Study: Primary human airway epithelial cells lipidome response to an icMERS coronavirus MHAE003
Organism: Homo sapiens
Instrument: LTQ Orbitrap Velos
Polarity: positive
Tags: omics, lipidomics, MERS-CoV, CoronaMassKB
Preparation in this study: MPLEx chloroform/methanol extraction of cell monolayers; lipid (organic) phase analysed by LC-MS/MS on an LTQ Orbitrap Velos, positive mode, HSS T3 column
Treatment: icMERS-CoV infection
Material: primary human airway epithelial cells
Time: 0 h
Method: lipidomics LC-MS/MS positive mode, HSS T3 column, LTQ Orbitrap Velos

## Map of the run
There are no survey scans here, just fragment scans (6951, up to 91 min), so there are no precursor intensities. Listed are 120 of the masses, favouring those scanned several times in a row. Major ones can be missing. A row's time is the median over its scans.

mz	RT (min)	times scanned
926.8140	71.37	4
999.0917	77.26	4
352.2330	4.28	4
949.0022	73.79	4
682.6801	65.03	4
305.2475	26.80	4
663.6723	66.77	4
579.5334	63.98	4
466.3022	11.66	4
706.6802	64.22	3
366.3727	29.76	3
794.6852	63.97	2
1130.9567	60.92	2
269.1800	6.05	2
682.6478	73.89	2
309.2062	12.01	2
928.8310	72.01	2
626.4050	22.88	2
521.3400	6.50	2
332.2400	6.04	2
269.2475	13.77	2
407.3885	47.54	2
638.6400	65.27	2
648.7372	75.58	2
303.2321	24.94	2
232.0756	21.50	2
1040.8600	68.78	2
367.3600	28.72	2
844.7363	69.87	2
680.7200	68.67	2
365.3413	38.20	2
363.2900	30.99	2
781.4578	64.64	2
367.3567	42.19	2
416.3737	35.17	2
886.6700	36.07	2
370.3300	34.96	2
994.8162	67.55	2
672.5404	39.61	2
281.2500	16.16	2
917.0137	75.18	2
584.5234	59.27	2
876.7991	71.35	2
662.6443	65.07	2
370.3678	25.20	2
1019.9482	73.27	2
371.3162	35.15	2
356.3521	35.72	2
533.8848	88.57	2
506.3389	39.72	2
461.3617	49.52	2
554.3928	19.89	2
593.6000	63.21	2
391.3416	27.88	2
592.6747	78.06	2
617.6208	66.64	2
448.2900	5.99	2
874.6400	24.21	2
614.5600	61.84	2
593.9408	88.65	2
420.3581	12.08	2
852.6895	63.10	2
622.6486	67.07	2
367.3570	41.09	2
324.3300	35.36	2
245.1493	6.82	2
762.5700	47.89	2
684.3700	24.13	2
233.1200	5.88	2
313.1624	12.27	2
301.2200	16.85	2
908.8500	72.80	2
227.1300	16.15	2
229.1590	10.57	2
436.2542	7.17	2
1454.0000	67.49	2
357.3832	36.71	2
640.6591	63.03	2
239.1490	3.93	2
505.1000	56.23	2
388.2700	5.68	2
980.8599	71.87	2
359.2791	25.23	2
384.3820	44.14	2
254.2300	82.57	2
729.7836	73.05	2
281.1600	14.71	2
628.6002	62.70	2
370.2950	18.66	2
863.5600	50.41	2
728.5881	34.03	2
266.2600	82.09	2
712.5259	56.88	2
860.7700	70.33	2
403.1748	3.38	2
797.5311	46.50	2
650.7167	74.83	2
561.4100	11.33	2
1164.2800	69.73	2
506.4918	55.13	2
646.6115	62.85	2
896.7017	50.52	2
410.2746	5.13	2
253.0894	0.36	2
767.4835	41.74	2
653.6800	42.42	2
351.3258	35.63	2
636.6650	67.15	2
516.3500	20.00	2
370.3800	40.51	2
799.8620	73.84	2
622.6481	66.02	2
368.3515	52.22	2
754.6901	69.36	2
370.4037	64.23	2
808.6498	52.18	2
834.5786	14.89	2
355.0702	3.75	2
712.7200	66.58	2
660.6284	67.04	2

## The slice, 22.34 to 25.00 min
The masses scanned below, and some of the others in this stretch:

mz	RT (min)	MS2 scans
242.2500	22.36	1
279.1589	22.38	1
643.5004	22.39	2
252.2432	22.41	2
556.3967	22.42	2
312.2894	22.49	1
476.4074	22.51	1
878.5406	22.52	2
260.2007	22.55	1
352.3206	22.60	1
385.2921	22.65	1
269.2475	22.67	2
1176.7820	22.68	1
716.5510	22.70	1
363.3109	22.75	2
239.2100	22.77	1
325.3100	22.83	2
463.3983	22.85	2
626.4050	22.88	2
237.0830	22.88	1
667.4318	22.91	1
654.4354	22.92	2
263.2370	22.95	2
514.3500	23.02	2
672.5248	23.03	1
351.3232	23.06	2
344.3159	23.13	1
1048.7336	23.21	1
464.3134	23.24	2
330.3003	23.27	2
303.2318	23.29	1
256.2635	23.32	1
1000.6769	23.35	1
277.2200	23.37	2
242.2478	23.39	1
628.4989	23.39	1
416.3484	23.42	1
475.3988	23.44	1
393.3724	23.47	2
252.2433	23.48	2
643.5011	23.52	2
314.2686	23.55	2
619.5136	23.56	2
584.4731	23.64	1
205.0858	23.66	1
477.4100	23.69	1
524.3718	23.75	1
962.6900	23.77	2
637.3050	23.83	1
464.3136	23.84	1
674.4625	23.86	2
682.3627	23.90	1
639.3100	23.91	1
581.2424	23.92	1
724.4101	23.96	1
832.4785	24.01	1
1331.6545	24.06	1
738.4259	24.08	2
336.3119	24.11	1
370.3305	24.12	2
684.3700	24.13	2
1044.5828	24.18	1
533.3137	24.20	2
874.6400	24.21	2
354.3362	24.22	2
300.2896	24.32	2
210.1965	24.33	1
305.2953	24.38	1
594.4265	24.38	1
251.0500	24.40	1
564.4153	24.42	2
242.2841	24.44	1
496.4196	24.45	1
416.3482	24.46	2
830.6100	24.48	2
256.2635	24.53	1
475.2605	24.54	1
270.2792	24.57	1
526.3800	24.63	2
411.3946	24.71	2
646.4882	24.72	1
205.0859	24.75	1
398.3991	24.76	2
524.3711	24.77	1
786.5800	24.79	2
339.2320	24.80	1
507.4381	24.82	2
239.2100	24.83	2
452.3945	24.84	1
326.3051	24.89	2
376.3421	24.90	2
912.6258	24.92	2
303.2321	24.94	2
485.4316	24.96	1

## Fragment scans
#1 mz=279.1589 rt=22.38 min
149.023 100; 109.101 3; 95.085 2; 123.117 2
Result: [M+H]+ of C16H22O4; a weak lead is Dibutyl phthalate, CCCCOC(=O)c1ccccc1C(=O)OCCCC or something close to it. (p = 0.52)

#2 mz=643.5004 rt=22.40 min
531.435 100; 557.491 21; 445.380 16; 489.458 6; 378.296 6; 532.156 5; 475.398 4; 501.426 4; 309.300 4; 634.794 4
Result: Reads as inorganic or metal-containing ion. This scan alone may not settle the call. (p = 0.78)

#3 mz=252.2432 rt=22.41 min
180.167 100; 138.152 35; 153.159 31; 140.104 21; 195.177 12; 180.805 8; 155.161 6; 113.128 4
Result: Ion formula C15H30N3+; adduct and structure open. This scan alone may not settle the call. Much of the strong signal is not assigned to this ion.

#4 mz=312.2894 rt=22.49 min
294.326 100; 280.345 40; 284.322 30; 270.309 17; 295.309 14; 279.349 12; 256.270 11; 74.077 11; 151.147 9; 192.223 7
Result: Best ion formula, uncertain: C19H38NO2+. Much of the strong signal is not assigned to this ion.

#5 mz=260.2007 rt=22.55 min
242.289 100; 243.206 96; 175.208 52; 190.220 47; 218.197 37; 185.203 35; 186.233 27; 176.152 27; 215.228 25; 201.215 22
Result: Best ion formula, uncertain: C17H26NO+. Much of the strong signal is not assigned to this ion.

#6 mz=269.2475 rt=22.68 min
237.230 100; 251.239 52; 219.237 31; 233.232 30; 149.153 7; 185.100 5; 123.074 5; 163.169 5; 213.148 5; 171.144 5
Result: Best ion formula, uncertain: C17H33O2+. Much of the strong signal is not assigned to this ion.

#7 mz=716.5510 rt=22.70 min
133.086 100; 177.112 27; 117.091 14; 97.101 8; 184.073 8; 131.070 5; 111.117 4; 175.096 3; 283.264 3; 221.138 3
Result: [M+NH4]+ of C36H74O12; a weak lead is CCCCCCCCCCCCCCOCCOCCOCCOCCOCCOCCOCCOCCOCCOCCOCCO or something close to it. (p = 0.52) Class: Organooxygen compounds.

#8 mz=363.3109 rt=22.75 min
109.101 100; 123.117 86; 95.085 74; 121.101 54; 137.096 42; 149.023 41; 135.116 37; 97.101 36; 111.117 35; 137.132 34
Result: Low-mass fragments fit 135.116 C10H15+, 123.117 C9H15+, 121.101 C9H13+, 109.101 C8H13+, 95.085 C7H11+. Candidate ion formulas, none certain: C20H43O5+, score 0.43. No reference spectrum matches.

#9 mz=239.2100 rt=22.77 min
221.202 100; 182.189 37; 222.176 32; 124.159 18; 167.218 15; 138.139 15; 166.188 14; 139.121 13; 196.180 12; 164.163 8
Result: Best ion formula, uncertain: C14H27N2O+. This scan alone may not settle the call.

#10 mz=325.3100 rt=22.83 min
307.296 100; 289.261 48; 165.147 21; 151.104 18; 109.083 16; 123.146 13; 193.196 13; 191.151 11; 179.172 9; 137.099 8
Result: Best ion formula, uncertain: C21H41O2+. Much of the strong signal is not assigned to this ion.

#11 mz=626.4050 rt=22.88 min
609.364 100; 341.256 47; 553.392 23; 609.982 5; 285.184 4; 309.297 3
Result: Ion formula C37H56NO7+; adduct and structure open. This scan alone may not settle the call.

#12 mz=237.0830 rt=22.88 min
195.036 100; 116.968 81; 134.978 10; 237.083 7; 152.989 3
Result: Reads as inorganic or metal-containing ion. (p = 0.93)

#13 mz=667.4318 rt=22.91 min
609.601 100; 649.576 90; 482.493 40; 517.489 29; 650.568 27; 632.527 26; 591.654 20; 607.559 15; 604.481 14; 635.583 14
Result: Best ion formula, uncertain: C39H59N2O7+. Another ion of the same compound would help confirm this. Much of the strong signal is not assigned to this ion.

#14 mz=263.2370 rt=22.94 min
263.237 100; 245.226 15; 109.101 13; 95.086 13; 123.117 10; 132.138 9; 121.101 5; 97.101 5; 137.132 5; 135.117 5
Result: Losses from the precursor: H2O to 245.226. Assigned ions: 245.226 C18H29+, 109.101 C8H13+. C18H31O+; most likely C18H32O2 as [M+H-H2O]+. No structure assigned. (p = 0.80)

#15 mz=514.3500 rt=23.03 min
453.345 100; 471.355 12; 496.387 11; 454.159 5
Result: Best ion formula, uncertain: C24H53NO8P+. This scan alone may not settle the call.

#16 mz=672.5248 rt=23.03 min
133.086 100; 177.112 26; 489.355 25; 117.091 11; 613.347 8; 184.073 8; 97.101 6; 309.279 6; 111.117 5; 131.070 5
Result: [M+NH4]+ of C34H70O11; a weak lead is CCCCCCCCCCCCCCOCCOCCOCCOCCOCCOCCOCCOCCOCCOCCO or something close to it. (p = 0.53) Class: Organooxygen compounds.

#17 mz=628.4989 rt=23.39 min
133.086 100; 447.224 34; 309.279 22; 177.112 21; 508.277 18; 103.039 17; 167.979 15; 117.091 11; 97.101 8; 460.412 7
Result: C32H70NO10+; most likely C32H66O10 as [M+NH4]+. No structure assigned. (p = 0.93).
Structure candidates for C32H66O10 [M+NH4]+, most likely first: CCCCCCCCCCCCCCOCCOCCOCCOCCOCCOCCOCCOCCOCCO 0.50 | none of these 0.50

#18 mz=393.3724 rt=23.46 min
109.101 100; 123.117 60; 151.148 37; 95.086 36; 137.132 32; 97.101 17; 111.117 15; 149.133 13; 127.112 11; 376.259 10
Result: Fragments: 151.148 C11H19+, 123.117 C9H15+, 109.101 C8H13+. Best ion formula, uncertain: C26H49O2+. (p = 0.56)

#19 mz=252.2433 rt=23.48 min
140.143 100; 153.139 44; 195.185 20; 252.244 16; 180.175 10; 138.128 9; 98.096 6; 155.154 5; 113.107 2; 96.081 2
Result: Assigned ions: 195.185 C12H23N2+, 180.175 C12H22N+, 153.139 C9H17N2+, 140.143 C9H18N+. C15H30N3+; most likely C15H29N3 as [M+H]+. No structure assigned. (p = 0.98)

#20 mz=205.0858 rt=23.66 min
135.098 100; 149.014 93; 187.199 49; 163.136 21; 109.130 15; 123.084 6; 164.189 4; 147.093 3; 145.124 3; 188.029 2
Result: Ion formula C12H13O3+; adduct and structure open. This scan alone may not settle the call. Much of the strong signal is not assigned to this ion.

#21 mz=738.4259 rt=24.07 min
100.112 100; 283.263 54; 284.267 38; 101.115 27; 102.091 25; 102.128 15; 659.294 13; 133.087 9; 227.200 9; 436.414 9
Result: Best formula C41H52FN9O3 as [M+H]+; not identified further.

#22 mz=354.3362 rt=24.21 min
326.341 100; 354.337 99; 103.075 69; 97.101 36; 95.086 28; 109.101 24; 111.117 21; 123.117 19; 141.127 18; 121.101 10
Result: Assigned product ions: 326.341 C21H44NO+, 103.075 C5H11O2+, 97.101 C7H13+, 95.086 C7H11+. C22H44NO2+; most likely C22H43NO2 as [M+H]+. No structure assigned. (p = 0.74)

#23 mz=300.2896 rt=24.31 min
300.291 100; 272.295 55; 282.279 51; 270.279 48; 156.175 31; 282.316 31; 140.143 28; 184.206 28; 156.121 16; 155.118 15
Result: Ion formula C18H38NO2+; adduct and structure open. (p = 0.99).
Structure candidates for C18H37NO2 [M+H]+, most likely first: 3-dehydro-sphinganine, CCCCCCCCCCCCCCCC(=O)C(N)CO 0.14 | N-ethyl-2-hydroxyhexadecanamide, CCCCCCCCCCCCCCC(O)C(=O)NCC 0.05 | 12-hydroxyoctadecanamide, CCCCCCC(O)CCCCCCCCCCC(N)=O 0.04 | none of these 0.77

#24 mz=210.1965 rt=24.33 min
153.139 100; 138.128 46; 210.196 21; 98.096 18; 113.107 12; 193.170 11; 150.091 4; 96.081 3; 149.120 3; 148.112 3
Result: Assigned product ions: 153.139 C9H17N2+, 138.128 C9H16N+, 98.096 C6H12N+. C12H24N3+; most likely C12H23N3 as [M+H]+. No structure assigned. (p = 0.85)

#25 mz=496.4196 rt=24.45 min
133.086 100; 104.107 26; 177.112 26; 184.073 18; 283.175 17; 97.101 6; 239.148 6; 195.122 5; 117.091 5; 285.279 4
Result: Assigned product ions: 283.175 C12H27O7+, 97.101 C7H13+. Ion formula C26H58NO7+; adduct and structure open. (p = 0.96) Class: Organooxygen compounds.

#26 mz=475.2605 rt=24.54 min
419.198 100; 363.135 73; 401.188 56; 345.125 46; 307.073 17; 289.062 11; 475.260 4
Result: Losses from the precursor: C4H8 to 419.198. Candidate ion formulas, none certain: C27H40O5P+, score 0.46; C29H35N2O4+, score 0.11; C26H39N2O4S+, score 0.10. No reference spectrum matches.

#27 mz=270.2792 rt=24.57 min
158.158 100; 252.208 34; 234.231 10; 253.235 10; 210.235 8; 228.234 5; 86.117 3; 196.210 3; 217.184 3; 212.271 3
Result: Best ion formula, uncertain: C17H36NO+. Much of the strong signal is not assigned to this ion.

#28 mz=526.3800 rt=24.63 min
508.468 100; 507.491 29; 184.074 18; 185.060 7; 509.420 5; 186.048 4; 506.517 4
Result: Best ion formula, uncertain: C26H55NO7P+. The selected precursor is its M+2 isotope peak.

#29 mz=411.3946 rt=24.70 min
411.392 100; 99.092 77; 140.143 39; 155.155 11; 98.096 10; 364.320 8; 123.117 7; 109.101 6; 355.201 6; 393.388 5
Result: Assigned ions: 140.143 C9H18N+, 99.092 C5H11N2+. Best formula C25H50N2O2 as [M+H]+; not identified further.

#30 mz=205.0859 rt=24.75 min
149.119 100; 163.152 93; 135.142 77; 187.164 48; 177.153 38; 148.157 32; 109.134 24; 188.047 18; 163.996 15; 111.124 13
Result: Ion formula C12H13O3+; adduct and structure open. This scan alone may not settle the call. Much of the strong signal is not assigned to this ion.

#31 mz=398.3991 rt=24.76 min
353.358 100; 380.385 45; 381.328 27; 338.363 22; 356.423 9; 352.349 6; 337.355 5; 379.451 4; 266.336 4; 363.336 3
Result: Best ion formula, uncertain: C25H52NO2+. Much of the strong signal is not assigned to this ion.

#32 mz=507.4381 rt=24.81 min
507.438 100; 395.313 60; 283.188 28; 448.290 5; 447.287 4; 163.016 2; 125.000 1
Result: Candidate ion formulas, none certain: C30H60NaO4+, score 0.14. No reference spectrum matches.

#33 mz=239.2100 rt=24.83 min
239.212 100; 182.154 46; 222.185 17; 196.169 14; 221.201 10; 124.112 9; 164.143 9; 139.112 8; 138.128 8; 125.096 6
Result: Ion formula C14H27N2O+; adduct and structure open. (p = 0.95)

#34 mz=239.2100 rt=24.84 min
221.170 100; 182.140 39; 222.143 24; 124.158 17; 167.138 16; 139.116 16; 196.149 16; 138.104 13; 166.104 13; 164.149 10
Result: Ion formula C14H27N2O+; adduct and structure open. This scan alone may not settle the call. Much of the strong signal is not assigned to this ion.

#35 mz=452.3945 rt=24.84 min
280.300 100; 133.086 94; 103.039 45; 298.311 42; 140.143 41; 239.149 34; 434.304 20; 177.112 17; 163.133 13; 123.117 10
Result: Ion formula C24H54NO6+; adduct and structure open. This scan alone may not settle the call. (p = 0.98)

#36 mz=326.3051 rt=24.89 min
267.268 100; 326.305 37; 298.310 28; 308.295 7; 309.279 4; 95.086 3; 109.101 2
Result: C20H40NO2+; most likely C20H39NO2 as [M+H]+. No structure assigned. (p = 0.74).
Structure candidates for C20H39NO2 [M+H]+, most likely first: N-(2-oxoethyl)octadecanamide, CCCCCCCCCCCCCCCCCC(=O)NCC=O 0.20 | none of these 0.80

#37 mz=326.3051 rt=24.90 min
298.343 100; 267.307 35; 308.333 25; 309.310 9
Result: Best ion formula, uncertain: C20H40NO2+. Much of the strong signal is not assigned to this ion.

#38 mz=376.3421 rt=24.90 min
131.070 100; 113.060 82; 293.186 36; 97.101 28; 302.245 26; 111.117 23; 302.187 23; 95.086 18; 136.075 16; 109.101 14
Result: Best ion formula, uncertain: C21H46NO4+. (p = 0.66).
Structure candidates for C21H42O4 [M+NH4]+, most likely first: 2-methyl-6-[(2R)-pentadecan-2-yl]oxyoxane-3,5-diol, CCCCCCCCCCCCCC(C)OC1OC(C)C(O)CC1O 0.49 | none of these 0.51

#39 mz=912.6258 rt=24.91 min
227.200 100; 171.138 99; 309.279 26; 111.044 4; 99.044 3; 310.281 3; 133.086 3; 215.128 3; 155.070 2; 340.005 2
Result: Best ion formula, uncertain: C46H90NO16+. (p = 0.57)

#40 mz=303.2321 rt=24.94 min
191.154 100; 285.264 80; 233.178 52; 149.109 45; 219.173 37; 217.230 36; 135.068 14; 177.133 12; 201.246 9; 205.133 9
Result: Ion formula C20H31O2+; adduct and structure open. This scan alone may not settle the call. Much of the strong signal is not assigned to this ion.

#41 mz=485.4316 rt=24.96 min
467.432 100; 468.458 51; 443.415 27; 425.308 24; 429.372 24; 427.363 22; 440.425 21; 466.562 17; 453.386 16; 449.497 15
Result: Best ion formula, uncertain: C28H57N2O4+. This scan alone may not settle the call. Much of the strong signal is not assigned to this ion.

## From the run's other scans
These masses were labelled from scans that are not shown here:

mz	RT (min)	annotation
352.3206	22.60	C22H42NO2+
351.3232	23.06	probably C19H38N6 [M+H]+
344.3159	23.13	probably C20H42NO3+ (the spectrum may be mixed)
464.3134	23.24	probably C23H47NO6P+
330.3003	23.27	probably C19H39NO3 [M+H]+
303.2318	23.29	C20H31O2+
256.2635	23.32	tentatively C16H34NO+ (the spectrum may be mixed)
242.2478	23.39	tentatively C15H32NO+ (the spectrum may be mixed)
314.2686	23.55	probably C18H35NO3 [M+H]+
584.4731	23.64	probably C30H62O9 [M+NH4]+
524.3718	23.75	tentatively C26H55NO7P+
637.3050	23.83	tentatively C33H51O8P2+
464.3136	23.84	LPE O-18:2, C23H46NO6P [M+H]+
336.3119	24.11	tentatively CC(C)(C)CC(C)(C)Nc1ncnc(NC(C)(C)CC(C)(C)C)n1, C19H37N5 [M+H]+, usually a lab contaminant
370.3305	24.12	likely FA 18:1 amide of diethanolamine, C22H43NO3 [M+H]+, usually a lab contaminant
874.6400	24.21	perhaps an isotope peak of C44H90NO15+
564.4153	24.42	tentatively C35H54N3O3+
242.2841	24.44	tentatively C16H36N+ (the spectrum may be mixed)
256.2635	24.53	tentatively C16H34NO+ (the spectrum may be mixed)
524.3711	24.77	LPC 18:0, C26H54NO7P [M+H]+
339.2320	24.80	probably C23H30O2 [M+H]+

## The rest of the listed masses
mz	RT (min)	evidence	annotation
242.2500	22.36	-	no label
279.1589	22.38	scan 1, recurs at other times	tentatively Dibutyl phthalate or an isomer, C16H22O4 [M+H]+, usually a lab contaminant (perhaps background, or a peak's tail)
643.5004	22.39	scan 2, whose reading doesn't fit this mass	no label
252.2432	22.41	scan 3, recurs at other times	probably C15H30N3+ (the spectrum may be mixed) (perhaps background, or a peak's tail)
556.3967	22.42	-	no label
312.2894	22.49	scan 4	tentatively C19H38NO2+ (the spectrum may be mixed)
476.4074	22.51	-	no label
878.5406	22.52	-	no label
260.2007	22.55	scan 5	tentatively C17H26NO+ (the spectrum may be mixed)
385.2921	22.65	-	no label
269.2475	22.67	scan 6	tentatively C17H33O2+ (the spectrum may be mixed)
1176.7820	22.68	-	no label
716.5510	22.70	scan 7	tentatively CCCCCCCCCCCCCCOCCOCCOCCOCCOCCOCCOCCOCCOCCOCCOCCO or an isomer, C36H74O12 [M+NH4]+, usually a lab contaminant
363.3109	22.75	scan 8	no label
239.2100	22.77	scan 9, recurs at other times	tentatively C14H27N2O+ (perhaps background, or a peak's tail)
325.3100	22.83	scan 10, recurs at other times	tentatively C21H41O2+ (the spectrum may be mixed) (perhaps background, or a peak's tail)
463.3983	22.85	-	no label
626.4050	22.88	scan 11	probably C37H56NO7+
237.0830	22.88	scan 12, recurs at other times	probably an inorganic or metal-containing ion (perhaps background, or a peak's tail)
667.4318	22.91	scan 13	tentatively C39H59N2O7+ (the spectrum may be mixed)
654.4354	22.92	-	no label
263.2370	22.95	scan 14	probably C18H32O2 [M+H-H2O]+
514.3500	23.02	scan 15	tentatively C24H53NO8P+
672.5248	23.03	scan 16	tentatively CCCCCCCCCCCCCCOCCOCCOCCOCCOCCOCCOCCOCCOCCOCCO or an isomer, C34H70O11 [M+NH4]+, usually a lab contaminant
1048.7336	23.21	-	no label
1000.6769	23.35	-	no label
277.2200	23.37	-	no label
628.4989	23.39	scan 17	probably C32H66O10 [M+NH4]+
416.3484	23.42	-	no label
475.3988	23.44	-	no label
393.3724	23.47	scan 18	tentatively C26H49O2+
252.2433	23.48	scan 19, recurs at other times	probably C15H29N3 [M+H]+ (perhaps background, or a peak's tail)
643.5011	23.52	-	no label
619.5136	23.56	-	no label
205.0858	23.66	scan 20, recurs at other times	probably C12H13O3+ (the spectrum may be mixed) (perhaps background, or a peak's tail)
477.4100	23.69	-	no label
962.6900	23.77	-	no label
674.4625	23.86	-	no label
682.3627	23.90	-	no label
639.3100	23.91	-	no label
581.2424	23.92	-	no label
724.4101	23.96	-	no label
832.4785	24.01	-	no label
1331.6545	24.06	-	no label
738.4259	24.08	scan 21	probably C41H52FN9O3 [M+H]+
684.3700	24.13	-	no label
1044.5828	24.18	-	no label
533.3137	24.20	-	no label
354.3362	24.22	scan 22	probably C22H43NO2 [M+H]+
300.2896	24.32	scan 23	C18H38NO2+
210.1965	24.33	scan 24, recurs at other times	probably C12H23N3 [M+H]+ (perhaps background, or a peak's tail)
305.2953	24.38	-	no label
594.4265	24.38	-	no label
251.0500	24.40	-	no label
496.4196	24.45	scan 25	C26H58NO7+
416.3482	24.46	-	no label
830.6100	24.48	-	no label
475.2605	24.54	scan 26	no label
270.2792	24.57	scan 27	tentatively C17H36NO+ (the spectrum may be mixed)
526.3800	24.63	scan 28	perhaps an isotope peak of C26H55NO7P+
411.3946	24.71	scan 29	probably C25H50N2O2 [M+H]+
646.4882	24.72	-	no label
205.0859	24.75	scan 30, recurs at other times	probably C12H13O3+ (the spectrum may be mixed) (perhaps background, or a peak's tail)
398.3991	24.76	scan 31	tentatively C25H52NO2+ (the spectrum may be mixed)
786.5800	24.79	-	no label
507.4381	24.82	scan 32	no label
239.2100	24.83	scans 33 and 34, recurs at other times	C14H27N2O+ (perhaps background, or a peak's tail)
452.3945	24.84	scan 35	probably C24H54NO6+
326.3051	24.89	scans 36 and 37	probably C20H39NO2 [M+H]+
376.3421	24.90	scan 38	tentatively C21H46NO4+
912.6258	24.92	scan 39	tentatively C46H90NO16+
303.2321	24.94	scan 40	probably C20H31O2+ (the spectrum may be mixed)
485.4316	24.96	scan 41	tentatively C28H57N2O4+ (the spectrum may be mixed)